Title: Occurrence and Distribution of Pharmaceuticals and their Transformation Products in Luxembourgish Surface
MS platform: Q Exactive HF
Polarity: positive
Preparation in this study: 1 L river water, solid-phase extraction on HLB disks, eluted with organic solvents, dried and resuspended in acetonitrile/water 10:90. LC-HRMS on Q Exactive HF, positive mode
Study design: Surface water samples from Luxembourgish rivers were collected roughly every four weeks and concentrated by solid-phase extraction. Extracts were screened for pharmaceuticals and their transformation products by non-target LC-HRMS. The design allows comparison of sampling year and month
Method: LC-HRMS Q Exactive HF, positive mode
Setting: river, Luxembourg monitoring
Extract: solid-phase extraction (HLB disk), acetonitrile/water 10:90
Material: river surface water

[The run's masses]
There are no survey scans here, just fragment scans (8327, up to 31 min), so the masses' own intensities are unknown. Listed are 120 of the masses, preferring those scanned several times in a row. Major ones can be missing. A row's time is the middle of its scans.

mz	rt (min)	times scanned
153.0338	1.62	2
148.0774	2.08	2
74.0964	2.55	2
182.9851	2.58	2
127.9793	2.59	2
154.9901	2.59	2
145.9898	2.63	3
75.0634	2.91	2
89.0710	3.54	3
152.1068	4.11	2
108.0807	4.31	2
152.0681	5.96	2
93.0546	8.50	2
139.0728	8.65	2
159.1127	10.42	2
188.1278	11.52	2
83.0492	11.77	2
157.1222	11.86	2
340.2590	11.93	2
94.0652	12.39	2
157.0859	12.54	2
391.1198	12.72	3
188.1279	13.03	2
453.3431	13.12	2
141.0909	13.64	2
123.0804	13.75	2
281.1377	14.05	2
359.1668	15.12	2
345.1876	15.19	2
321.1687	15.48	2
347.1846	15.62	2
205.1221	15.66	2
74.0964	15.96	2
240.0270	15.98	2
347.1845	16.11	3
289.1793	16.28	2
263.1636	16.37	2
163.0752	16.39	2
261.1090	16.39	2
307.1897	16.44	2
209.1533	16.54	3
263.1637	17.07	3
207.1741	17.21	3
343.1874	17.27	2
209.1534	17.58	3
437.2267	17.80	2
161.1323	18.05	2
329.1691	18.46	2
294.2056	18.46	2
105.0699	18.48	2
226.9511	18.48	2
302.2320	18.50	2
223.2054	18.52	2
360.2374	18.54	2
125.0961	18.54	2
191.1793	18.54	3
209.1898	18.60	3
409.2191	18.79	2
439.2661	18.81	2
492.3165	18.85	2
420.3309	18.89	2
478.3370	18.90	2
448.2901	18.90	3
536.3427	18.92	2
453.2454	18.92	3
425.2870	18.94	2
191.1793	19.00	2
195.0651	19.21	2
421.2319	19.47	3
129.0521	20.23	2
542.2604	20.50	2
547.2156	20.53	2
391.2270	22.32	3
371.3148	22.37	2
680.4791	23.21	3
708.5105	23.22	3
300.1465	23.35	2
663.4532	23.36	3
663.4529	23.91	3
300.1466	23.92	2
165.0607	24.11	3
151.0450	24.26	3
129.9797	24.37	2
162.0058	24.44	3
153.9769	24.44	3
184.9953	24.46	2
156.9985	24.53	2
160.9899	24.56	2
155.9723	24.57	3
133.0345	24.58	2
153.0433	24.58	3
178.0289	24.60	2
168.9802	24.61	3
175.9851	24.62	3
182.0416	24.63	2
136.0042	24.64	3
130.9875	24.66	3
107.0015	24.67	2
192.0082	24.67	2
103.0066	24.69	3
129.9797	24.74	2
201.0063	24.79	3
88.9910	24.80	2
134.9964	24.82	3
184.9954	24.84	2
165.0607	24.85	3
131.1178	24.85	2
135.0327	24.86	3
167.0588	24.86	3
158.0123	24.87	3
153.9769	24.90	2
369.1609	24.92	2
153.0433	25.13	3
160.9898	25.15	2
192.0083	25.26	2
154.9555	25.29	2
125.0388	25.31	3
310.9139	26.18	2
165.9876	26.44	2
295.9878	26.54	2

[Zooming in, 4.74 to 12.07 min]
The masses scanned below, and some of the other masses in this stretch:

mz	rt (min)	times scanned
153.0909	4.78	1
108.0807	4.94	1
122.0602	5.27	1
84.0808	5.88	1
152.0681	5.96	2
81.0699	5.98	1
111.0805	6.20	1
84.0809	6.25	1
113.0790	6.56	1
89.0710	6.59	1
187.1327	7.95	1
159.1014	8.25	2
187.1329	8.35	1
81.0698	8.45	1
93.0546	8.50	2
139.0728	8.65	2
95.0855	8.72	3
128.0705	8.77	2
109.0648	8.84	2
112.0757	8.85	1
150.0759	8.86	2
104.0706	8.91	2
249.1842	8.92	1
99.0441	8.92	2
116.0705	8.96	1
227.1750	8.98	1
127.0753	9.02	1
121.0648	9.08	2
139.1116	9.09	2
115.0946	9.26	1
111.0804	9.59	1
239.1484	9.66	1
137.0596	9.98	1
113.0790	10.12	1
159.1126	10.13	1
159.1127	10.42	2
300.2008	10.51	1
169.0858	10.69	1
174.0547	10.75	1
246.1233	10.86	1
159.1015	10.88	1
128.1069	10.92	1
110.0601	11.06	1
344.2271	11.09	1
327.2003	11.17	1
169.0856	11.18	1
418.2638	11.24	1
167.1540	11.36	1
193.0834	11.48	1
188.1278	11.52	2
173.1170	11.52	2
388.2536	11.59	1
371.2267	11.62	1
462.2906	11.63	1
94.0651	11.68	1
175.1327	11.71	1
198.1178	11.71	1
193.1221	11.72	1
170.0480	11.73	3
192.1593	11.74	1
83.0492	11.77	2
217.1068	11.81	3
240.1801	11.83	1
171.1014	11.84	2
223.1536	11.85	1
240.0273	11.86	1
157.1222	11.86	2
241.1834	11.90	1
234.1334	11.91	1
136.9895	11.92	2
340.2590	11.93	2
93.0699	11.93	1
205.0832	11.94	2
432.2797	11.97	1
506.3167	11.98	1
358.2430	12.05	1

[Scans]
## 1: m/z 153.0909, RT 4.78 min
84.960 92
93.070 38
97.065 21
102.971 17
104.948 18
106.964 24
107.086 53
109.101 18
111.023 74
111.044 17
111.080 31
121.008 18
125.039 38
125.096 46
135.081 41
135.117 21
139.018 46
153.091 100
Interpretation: The ion is C9H13O2+. (p = 0.98).
Peak formulas, by exact mass:
- 93.070: C7H9+ (C2H4O2 lost)
- 97.065: C6H9O+ (C3H4O lost)
- 107.086: C8H11+ (CH2O2 lost)
- 109.101: C8H13+ (CO2 lost)
- 111.044: C6H7O2+ (C3H6 lost)
- 111.080: C7H11O+ (C2H2O lost)
- 125.096: C8H13O+ (CO lost)
- 135.081: C9H11O+ (H2O lost)
- 153.091: C9H13O2+ (precursor)

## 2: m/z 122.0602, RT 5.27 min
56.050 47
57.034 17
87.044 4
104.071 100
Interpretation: Likely formula C7H7NO ([M+H]+, ion C7H8NO+).

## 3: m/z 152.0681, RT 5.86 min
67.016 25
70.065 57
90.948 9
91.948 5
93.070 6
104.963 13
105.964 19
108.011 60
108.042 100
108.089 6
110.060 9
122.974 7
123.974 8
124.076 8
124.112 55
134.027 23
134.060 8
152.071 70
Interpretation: Best ion formula, uncertain: C6H11NNaO2+. (p = 0.58).
Peak formulas, by exact mass:
- 67.016: C2H4NaO+ (C4H7NO lost)
- 70.065: C4H8N+ (C2H3NaO2 lost)
- 108.042: C4H7NNaO+ (C2H4O lost)
- 110.060: C6H8NO+

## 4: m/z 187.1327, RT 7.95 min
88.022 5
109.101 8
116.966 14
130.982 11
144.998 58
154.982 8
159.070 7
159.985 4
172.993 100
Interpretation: Best ion formula, uncertain: C10H19O3+. This ion alone may not settle the call. Much of the strong signal is not assigned to this ion.

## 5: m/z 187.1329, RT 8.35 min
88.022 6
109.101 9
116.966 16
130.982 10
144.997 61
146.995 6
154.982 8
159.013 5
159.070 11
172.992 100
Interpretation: The ion is C10H19O3+. This ion alone may not settle the call. Much of the strong signal is not assigned to this ion.

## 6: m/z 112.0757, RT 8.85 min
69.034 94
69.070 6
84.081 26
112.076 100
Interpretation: The ion is C6H10NO+. (p = 1.00).
Peak formulas, by exact mass:
- 69.034: C4H5O+ (C2H5N lost)
- 69.070: C5H9+ (HNCO lost)
- 84.081: C5H10N+ (CO lost)
- 112.076: C6H10NO+ (precursor)

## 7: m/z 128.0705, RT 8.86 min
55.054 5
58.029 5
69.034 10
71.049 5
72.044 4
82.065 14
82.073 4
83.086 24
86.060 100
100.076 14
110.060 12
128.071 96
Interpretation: The ion is C6H10NO2+. (p = 0.99).
Peak formulas, by exact mass:
- 55.054: C4H7+ (C2H3NO2 lost)
- 58.029: C2H4NO+ (C4H6O lost)
- 69.034: C4H5O+ (C2H5NO lost)
- 71.049: C4H7O+ (C2H3NO lost)
- 72.044: C3H6NO+ (C3H4O lost)
- 82.065: C5H8N+ (CH2O2 lost)
- 86.060: C4H8NO+ (C2H2O lost)
- 100.076: C5H10NO+ (CO lost)
- 110.060: C6H8NO+ (H2O lost)
- 128.071: C6H10NO2+ (precursor)

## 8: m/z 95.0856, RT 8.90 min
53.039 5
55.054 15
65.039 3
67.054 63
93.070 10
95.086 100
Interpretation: The ion is C7H11+. (p = 1.00).
Peak formulas, by exact mass:
- 53.039: C4H5+ (C3H6 lost)
- 55.054: C4H7+ (C3H4 lost)
- 65.039: C5H5+ (C2H6 lost)
- 67.054: C5H7+ (C2H4 lost)
- 95.086: C7H11+ (precursor)

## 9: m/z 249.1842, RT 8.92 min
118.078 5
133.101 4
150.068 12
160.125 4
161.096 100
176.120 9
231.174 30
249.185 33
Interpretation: Best ion formula, uncertain: C16H25O2+. (p = 0.86).
Peak formulas, by exact mass:
- 133.101: C10H13+
- 150.068: C9H10O2+•
- 161.096: C11H13O+ (C5H12O lost)
- 231.174: C16H23O+ (H2O lost)
- 249.185: C16H25O2+ (precursor)

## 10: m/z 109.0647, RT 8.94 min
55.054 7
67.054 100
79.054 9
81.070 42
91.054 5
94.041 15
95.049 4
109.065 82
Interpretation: The ion is C7H9O+. (p = 1.00).
Peak formulas, by exact mass:
- 55.054: C4H7+ (C3H2O lost)
- 67.054: C5H7+ (C2H2O lost)
- 79.054: C6H7+ (CH2O lost)
- 81.070: C6H9+ (CO lost)
- 91.054: C7H7+ (H2O lost)
- 94.041: C6H6O+•
- 95.049: C6H7O+ (CH2 lost)
- 109.065: C7H9O+ (precursor)

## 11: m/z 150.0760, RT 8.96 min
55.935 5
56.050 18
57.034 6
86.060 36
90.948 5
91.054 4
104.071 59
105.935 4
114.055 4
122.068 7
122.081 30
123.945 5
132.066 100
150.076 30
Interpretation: Likely formula C5H11NO4 ([M+H]+, ion C5H12NO4+). (p = 0.98).
Peak formulas, by exact mass:
- 56.050: C3H6N+ (C2H6O4 lost)
- 57.034: C3H5O+ (C2H7NO3 lost)
- 86.060: C4H8NO+ (CH2O2 + H2O lost)
- 104.071: C4H10NO2+ (CH2O2 lost)
- 114.055: C5H8NO2+ (2 H2O lost)
- 122.081: C4H12NO3+ (CO lost)
- 132.066: C5H10NO3+ (H2O lost)
- 150.076: C5H12NO4+ (precursor)
Candidates for C5H11NO4 [M+H]+, with the chance of each:
- N-[1,3-dihydroxy-2-(hydroxymethyl)propan-2-yl]formamide, O=CNC(CO)(CO)CO, p=0.24
- N-(2,3,4-trihydroxybutyl)formamide, O=CNCC(O)C(O)CO, p=0.06
- something else, p=0.70

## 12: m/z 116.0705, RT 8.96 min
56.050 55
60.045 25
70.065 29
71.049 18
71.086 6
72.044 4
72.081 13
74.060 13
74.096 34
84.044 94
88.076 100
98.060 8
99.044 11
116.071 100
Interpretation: The ion is C5H10NO2+. (p = 1.00).
Peak formulas, by exact mass:
- 56.050: C3H6N+ (C2H4O2 lost)
- 60.045: C2H6NO+ (C3H4O lost)
- 70.065: C4H8N+ (CH2O2 lost)
- 71.049: C4H7O+ (CH3NO lost)
- 72.044: C3H6NO+ (C2H4O lost)
- 72.081: C4H10N+ (CO2 lost)
- 74.060: C3H8NO+ (C2H2O lost)
- 84.044: C4H6NO+ (CH4O lost)
- 88.076: C4H10NO+ (CO lost)
- 98.060: C5H8NO+ (H2O lost)
- 99.044: C5H7O2+ (NH3 lost)
- 116.071: C5H10NO2+ (precursor)

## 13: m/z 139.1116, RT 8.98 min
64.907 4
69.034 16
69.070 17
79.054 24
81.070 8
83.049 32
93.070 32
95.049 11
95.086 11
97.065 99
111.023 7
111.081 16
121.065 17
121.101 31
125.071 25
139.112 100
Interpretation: The ion is C9H15O+. (p = 0.99).
Peak formulas, by exact mass:
- 69.034: C4H5O+ (C5H10 lost)
- 69.070: C5H9+ (C4H6O lost)
- 79.054: C6H7+ (C3H8O lost)
- 81.070: C6H9+ (C3H6O lost)
- 83.049: C5H7O+ (C4H8 lost)
- 93.070: C7H9+ (C2H6O lost)
- 95.049: C6H7O+ (C3H8 lost)
- 95.086: C7H11+ (C2H4O lost)
- 97.065: C6H9O+ (C3H6 lost)
- 111.081: C7H11O+ (C2H4 lost)
- 121.101: C9H13+ (H2O lost)
- 139.112: C9H15O+ (precursor)

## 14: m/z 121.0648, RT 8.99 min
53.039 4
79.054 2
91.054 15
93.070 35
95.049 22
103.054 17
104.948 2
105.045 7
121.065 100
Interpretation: The ion is C8H9O+. (p = 1.00).
Peak formulas, by exact mass:
- 53.039: C4H5+ (C4H4O lost)
- 79.054: C6H7+ (C2H2O lost)
- 91.054: C7H7+ (CH2O lost)
- 93.070: C7H9+ (CO lost)
- 95.049: C6H7O+ (C2H2 lost)
- 103.054: C8H7+ (H2O lost)
- 121.065: C8H9O+ (precursor)

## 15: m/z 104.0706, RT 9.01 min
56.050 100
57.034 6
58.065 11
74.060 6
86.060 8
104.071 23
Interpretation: The ion is C4H10NO2+. (p = 1.00).
Peak formulas, by exact mass:
- 56.050: C3H6N+ (CH4O2 lost)
- 57.034: C3H5O+ (CH5NO lost)
- 58.065: C3H8N+ (CH2O2 lost)
- 74.060: C3H8NO+ (CH2O lost)
- 86.060: C4H8NO+ (H2O lost)
- 104.071: C4H10NO2+ (precursor)

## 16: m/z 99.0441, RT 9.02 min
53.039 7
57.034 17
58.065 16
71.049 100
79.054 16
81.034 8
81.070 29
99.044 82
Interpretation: The ion is C5H7O2+. (p = 1.00).
Peak formulas, by exact mass:
- 53.039: C4H5+ (CH2O2 lost)
- 57.034: C3H5O+ (C2H2O lost)
- 71.049: C4H7O+ (CO lost)
- 81.034: C5H5O+ (H2O lost)
- 99.044: C5H7O2+ (precursor)

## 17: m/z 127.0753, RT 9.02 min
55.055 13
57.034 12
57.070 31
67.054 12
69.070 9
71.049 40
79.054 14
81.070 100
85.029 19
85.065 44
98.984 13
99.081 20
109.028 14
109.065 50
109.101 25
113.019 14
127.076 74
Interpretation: The ion is C7H11O2+. (p = 1.00).
Peak formulas, by exact mass:
- 55.055: C4H7+ (C3H4O2 lost)
- 57.034: C3H5O+ (C4H6O lost)
- 57.070: C4H9+ (C3H2O2 lost)
- 67.054: C5H7+ (C2H4O2 lost)
- 69.070: C5H9+ (C2H2O2 lost)
- 71.049: C4H7O+ (C3H4O lost)
- 79.054: C6H7+ (CH4O2 lost)
- 81.070: C6H9+ (CH2O2 lost)
- 85.029: C4H5O2+ (C3H6 lost)
- 85.065: C5H9O+ (C2H2O lost)
- 99.081: C6H11O+ (CO lost)
- 109.065: C7H9O+ (H2O lost)
- 127.076: C7H11O2+ (precursor)

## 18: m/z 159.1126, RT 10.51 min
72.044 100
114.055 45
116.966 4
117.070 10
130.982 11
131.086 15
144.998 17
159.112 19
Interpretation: [M+H]+ of C7H14N2O2; best candidate, uncertain: N,N-dimethylmorpholine-4-carboxamide, CN(C)C(=O)N1CCOCC1. (p = 0.66).
Peak formulas, by exact mass:
- 72.044: C3H6NO+ (C4H9NO lost)
- 114.055: C5H8NO2+ (C2H7N lost)
- 159.112: C7H15N2O2+ (precursor)
Candidates for C7H14N2O2 [M+H]+, with the chance of each:
- N,N-dimethylmorpholine-4-carboxamide, CN(C)C(=O)N1CCOCC1, p=0.66
- something else, p=0.34

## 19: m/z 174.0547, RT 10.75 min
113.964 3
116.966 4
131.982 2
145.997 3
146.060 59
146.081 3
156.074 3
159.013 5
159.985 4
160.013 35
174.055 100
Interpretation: Likely formula C10H7NO2 ([M+H]+, ion C10H8NO2+). (p = 0.86).
Peak formulas, by exact mass:
- 146.060: C9H8NO+ (CO lost)
- 174.055: C10H8NO2+ (precursor)
Candidates for C10H7NO2 [M+H]+, with the chance of each:
- N-Phenylmaleimide, O=C1C=CC(=O)N1c1ccccc1, p=0.07
- 2-quinolinecarboxylic acid, O=C(O)c1ccc2ccccc2n1, p=0.04
- something else, p=0.89

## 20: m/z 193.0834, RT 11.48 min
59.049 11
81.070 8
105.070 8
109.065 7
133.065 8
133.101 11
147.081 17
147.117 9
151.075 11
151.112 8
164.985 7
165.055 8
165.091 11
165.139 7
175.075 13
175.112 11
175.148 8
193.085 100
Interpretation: The ion is C9H14NaO3+. This ion alone may not settle the call.

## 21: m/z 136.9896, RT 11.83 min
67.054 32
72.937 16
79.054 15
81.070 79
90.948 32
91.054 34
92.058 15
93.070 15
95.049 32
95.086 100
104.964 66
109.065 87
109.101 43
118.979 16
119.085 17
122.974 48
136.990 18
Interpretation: Probably not a sample metabolite as such: iron adduct ion, FeC2H9O3+. (p = 0.97)

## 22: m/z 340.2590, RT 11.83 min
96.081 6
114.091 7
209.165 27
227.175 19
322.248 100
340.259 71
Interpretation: [M+H]+ of C18H33N3O3, probably O=C1CCCCCNC(=O)CCCCCNC(=O)CCCCCN1. (p = 0.75).
Peak formulas, by exact mass:
- 96.081: C6H10N+
- 114.091: C6H12NO+
- 209.165: C12H21N2O+
- 227.175: C12H23N2O2+
- 322.248: C18H32N3O2+ (H2O lost)
- 340.259: C18H34N3O3+ (precursor)
Candidates for C18H33N3O3 [M+H]+, with the chance of each:
- O=C1CCCCCNC(=O)CCCCCNC(=O)CCCCCN1, p=0.75
- something else, p=0.25

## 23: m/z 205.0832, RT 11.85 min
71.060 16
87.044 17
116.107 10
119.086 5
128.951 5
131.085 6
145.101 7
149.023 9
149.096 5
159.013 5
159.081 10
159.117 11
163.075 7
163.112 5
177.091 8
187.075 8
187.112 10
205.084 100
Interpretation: The ion is C10H14NaO3+. This ion alone may not settle the call.

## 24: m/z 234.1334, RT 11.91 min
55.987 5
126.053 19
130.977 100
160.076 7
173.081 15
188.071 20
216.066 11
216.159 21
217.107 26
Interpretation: Best ion formula, uncertain: C10H20NO5+. This ion alone may not settle the call.

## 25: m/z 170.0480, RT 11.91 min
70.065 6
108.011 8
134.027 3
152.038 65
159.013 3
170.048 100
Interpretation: [M+H]+ of C4H11NO4S; best candidate, uncertain: 2-(2-hydroxyethylamino)ethanesulfonic acid, O=S(=O)(O)CCNCCO. (p = 0.58).
Peak formulas, by exact mass:
- 70.065: C4H8N+
- 108.011: C2H6NO2S+ (C2H6O2 lost)
- 134.027: C4H8NO2S+ (2 H2O lost)
- 152.038: C4H10NO3S+ (H2O lost)
- 170.048: C4H12NO4S+ (precursor)
Candidates for C4H11NO4S [M+H]+, with the chance of each:
- 2-(2-hydroxyethylamino)ethanesulfonic acid, O=S(=O)(O)CCNCCO, p=0.58
- something else, p=0.42

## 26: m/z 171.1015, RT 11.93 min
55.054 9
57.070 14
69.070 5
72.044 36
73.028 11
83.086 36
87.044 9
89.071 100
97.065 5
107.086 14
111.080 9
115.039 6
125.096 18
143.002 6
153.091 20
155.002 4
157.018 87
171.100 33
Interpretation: The ion is C9H15O3+. This scan alone may not settle the call.

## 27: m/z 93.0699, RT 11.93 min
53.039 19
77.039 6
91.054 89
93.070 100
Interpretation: The ion is C7H9+.

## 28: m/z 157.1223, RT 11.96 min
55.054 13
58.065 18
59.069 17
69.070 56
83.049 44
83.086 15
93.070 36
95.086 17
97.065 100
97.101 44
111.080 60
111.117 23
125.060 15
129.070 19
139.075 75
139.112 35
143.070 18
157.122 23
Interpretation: Likely formula C9H16O2 ([M+H]+, ion C9H17O2+). (p = 0.94).
Peak formulas, by exact mass:
- 55.054: C4H7+
- 69.070: C5H9+ (C4H8O2 lost)
- 83.049: C5H7O+ (C4H10O lost)
- 83.086: C6H11+ (C3H6O2 lost)
- 93.070: C7H9+
- 95.086: C7H11+ (C2H6O2 lost)
- 97.065: C6H9O+ (C3H8O lost)
- 97.101: C7H13+ (C2H4O2 lost)
- 111.080: C7H11O+ (C2H6O lost)
- 111.117: C8H15+ (CH2O2 lost)
- 139.112: C9H15O+ (H2O lost)
- 157.122: C9H17O2+ (precursor)

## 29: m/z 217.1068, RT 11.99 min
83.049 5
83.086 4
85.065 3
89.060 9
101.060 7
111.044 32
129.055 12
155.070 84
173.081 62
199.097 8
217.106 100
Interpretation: [M+H]+ of C10H16O5; a weak lead is Lactone G (AA-DEG), O=C1CCCCC(=O)OCCOCCO1 or something close to it. (p = 0.62).
Peak formulas, by exact mass:
- 83.049: C5H7O+
- 83.086: C6H11+
- 85.065: C5H9O+
- 89.060: C4H9O2+
- 101.060: C5H9O2+
- 111.044: C6H7O2+
- 129.055: C6H9O3+ (C4H8O2 lost)
- 155.070: C8H11O3+ (C2H6O2 lost)
- 173.081: C8H13O4+ (C2H4O lost)
- 199.097: C10H15O4+ (H2O lost)
- 217.106: C10H17O5+ (precursor)
Candidates for C10H16O5 [M+H]+, with the chance of each:
- Lactone G (AA-DEG), O=C1CCCCC(=O)OCCOCCO1, p=0.47
- something else, p=0.53

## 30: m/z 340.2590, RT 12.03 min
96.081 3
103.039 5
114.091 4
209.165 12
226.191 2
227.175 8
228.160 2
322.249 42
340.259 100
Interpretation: [M+H]+ of C18H33N3O3, probably O=C1CCCCCNC(=O)CCCCCNC(=O)CCCCCN1. (p = 0.73).
Peak formulas, by exact mass:
- 96.081: C6H10N+
- 103.039: C4H7O3+
- 114.091: C6H12NO+
- 209.165: C12H21N2O+
- 226.191: C12H24N3O+
- 227.175: C12H23N2O2+
- 228.160: C12H22NO3+
- 322.249: C18H32N3O2+ (H2O lost)
- 340.259: C18H34N3O3+ (precursor)
Candidates for C18H33N3O3 [M+H]+, with the chance of each:
- O=C1CCCCCNC(=O)CCCCCNC(=O)CCCCCN1, p=0.73
- something else, p=0.27

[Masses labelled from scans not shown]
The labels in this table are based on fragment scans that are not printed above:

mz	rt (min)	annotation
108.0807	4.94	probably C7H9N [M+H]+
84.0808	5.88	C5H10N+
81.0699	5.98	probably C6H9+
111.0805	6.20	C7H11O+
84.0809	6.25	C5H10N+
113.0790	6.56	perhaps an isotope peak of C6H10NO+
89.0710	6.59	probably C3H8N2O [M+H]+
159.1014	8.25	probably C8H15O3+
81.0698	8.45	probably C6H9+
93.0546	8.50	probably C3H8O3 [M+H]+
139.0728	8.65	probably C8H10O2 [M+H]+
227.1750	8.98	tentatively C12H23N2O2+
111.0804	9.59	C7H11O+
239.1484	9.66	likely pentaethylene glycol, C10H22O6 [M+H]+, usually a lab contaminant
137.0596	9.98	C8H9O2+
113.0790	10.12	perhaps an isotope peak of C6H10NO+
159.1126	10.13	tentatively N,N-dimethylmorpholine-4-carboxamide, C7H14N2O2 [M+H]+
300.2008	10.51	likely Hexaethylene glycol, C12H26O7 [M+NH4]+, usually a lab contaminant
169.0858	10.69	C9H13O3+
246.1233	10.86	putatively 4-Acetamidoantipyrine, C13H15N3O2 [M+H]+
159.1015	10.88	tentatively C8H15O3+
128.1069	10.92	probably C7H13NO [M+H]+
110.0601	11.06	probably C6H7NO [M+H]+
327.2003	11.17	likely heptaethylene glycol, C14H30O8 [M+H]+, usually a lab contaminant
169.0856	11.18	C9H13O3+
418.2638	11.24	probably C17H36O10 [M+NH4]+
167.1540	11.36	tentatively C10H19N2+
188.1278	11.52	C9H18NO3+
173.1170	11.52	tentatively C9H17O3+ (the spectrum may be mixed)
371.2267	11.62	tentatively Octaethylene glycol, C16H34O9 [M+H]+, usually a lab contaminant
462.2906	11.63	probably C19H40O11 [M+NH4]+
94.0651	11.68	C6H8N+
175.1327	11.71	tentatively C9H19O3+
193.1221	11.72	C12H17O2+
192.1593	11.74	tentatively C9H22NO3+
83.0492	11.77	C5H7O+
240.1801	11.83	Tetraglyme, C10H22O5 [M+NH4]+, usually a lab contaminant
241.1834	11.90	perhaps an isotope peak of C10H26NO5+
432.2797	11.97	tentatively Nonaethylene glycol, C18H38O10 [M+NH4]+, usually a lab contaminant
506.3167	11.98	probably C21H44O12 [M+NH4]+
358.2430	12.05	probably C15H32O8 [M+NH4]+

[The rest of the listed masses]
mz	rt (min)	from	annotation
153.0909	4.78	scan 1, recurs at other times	C9H13O2+ (perhaps background, or a peak's tail)
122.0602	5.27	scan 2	probably C7H7NO [M+H]+
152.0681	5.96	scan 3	tentatively C6H11NNaO2+
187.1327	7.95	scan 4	tentatively C10H19O3+ (the spectrum may be mixed)
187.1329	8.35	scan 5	probably C10H19O3+ (the spectrum may be mixed)
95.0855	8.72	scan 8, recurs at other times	C7H11+ (perhaps background, or a peak's tail)
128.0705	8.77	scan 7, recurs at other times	C6H10NO2+ (perhaps background, or a peak's tail)
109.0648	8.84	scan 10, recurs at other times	C7H9O+ (perhaps background, or a peak's tail)
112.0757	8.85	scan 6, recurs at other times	C6H10NO+ (perhaps background, or a peak's tail)
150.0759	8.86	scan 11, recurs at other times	probably C5H11NO4 [M+H]+ (perhaps background, or a peak's tail)
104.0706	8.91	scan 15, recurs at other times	C4H10NO2+ (perhaps background, or a peak's tail)
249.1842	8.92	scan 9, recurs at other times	tentatively C16H25O2+ (perhaps background, or a peak's tail)
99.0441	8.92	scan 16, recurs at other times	C5H7O2+ (perhaps background, or a peak's tail)
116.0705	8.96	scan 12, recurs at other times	C5H10NO2+ (perhaps background, or a peak's tail)
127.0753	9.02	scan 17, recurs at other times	C7H11O2+ (perhaps background, or a peak's tail)
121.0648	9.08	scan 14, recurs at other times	C8H9O+ (perhaps background, or a peak's tail)
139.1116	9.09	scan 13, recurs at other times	C9H15O+ (perhaps background, or a peak's tail)
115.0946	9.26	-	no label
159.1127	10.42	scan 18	tentatively N,N-dimethylmorpholine-4-carboxamide, C7H14N2O2 [M+H]+
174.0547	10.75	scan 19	probably C10H7NO2 [M+H]+
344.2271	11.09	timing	probably [M+NH4]+ of the molecule that gives 327.2003 (likely heptaethylene glycol), usually a lab contaminant
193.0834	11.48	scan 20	probably C9H14NaO3+
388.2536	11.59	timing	probably [M+NH4]+ of the molecule that gives 371.2267 (tentatively Octaethylene glycol), usually a lab contaminant
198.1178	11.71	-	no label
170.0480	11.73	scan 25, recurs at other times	tentatively 2-(2-hydroxyethylamino)ethanesulfonic acid, C4H11NO4S [M+H]+ (perhaps background, or a peak's tail)
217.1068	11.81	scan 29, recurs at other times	tentatively Lactone G (AA-DEG) or an isomer, C10H16O5 [M+H]+, usually a lab contaminant (perhaps background, or a peak's tail)
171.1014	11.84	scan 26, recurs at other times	probably C9H15O3+ (perhaps background, or a peak's tail)
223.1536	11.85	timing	probably [M+H]+ of the molecule that gives 240.1801 (Tetraglyme), usually a lab contaminant
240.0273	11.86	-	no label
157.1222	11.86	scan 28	probably C9H16O2 [M+H]+
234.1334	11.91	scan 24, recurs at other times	tentatively C10H20NO5+ (perhaps background, or a peak's tail)
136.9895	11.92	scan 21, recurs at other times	probably an iron adduct ion (perhaps background, or a peak's tail)
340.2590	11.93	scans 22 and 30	likely O=C1CCCCCNC(=O)CCCCCNC(=O)CCCCCN1, C18H33N3O3 [M+H]+, usually a lab contaminant
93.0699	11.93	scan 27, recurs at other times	probably C7H9+ (perhaps background, or a peak's tail)
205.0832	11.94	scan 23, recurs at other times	probably C10H14NaO3+ (perhaps background, or a peak's tail)

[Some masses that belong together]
- At 11.17 min, 2 masses probably come from one molecule, likely heptaethylene glycol (C14H30O8), usually a lab contaminant: 327.2003 [M+H]+ and 344.2271 [M+NH4]+.
- At 11.62 min, 2 masses probably come from one molecule, tentatively Octaethylene glycol (C16H34O9), usually a lab contaminant: 371.2267 [M+H]+ and 388.2536 [M+NH4]+.
- At 11.83 min, 2 masses probably come from one molecule, Tetraglyme (C10H22O5), usually a lab contaminant: 240.1801 [M+NH4]+ and 223.1536 [M+H]+.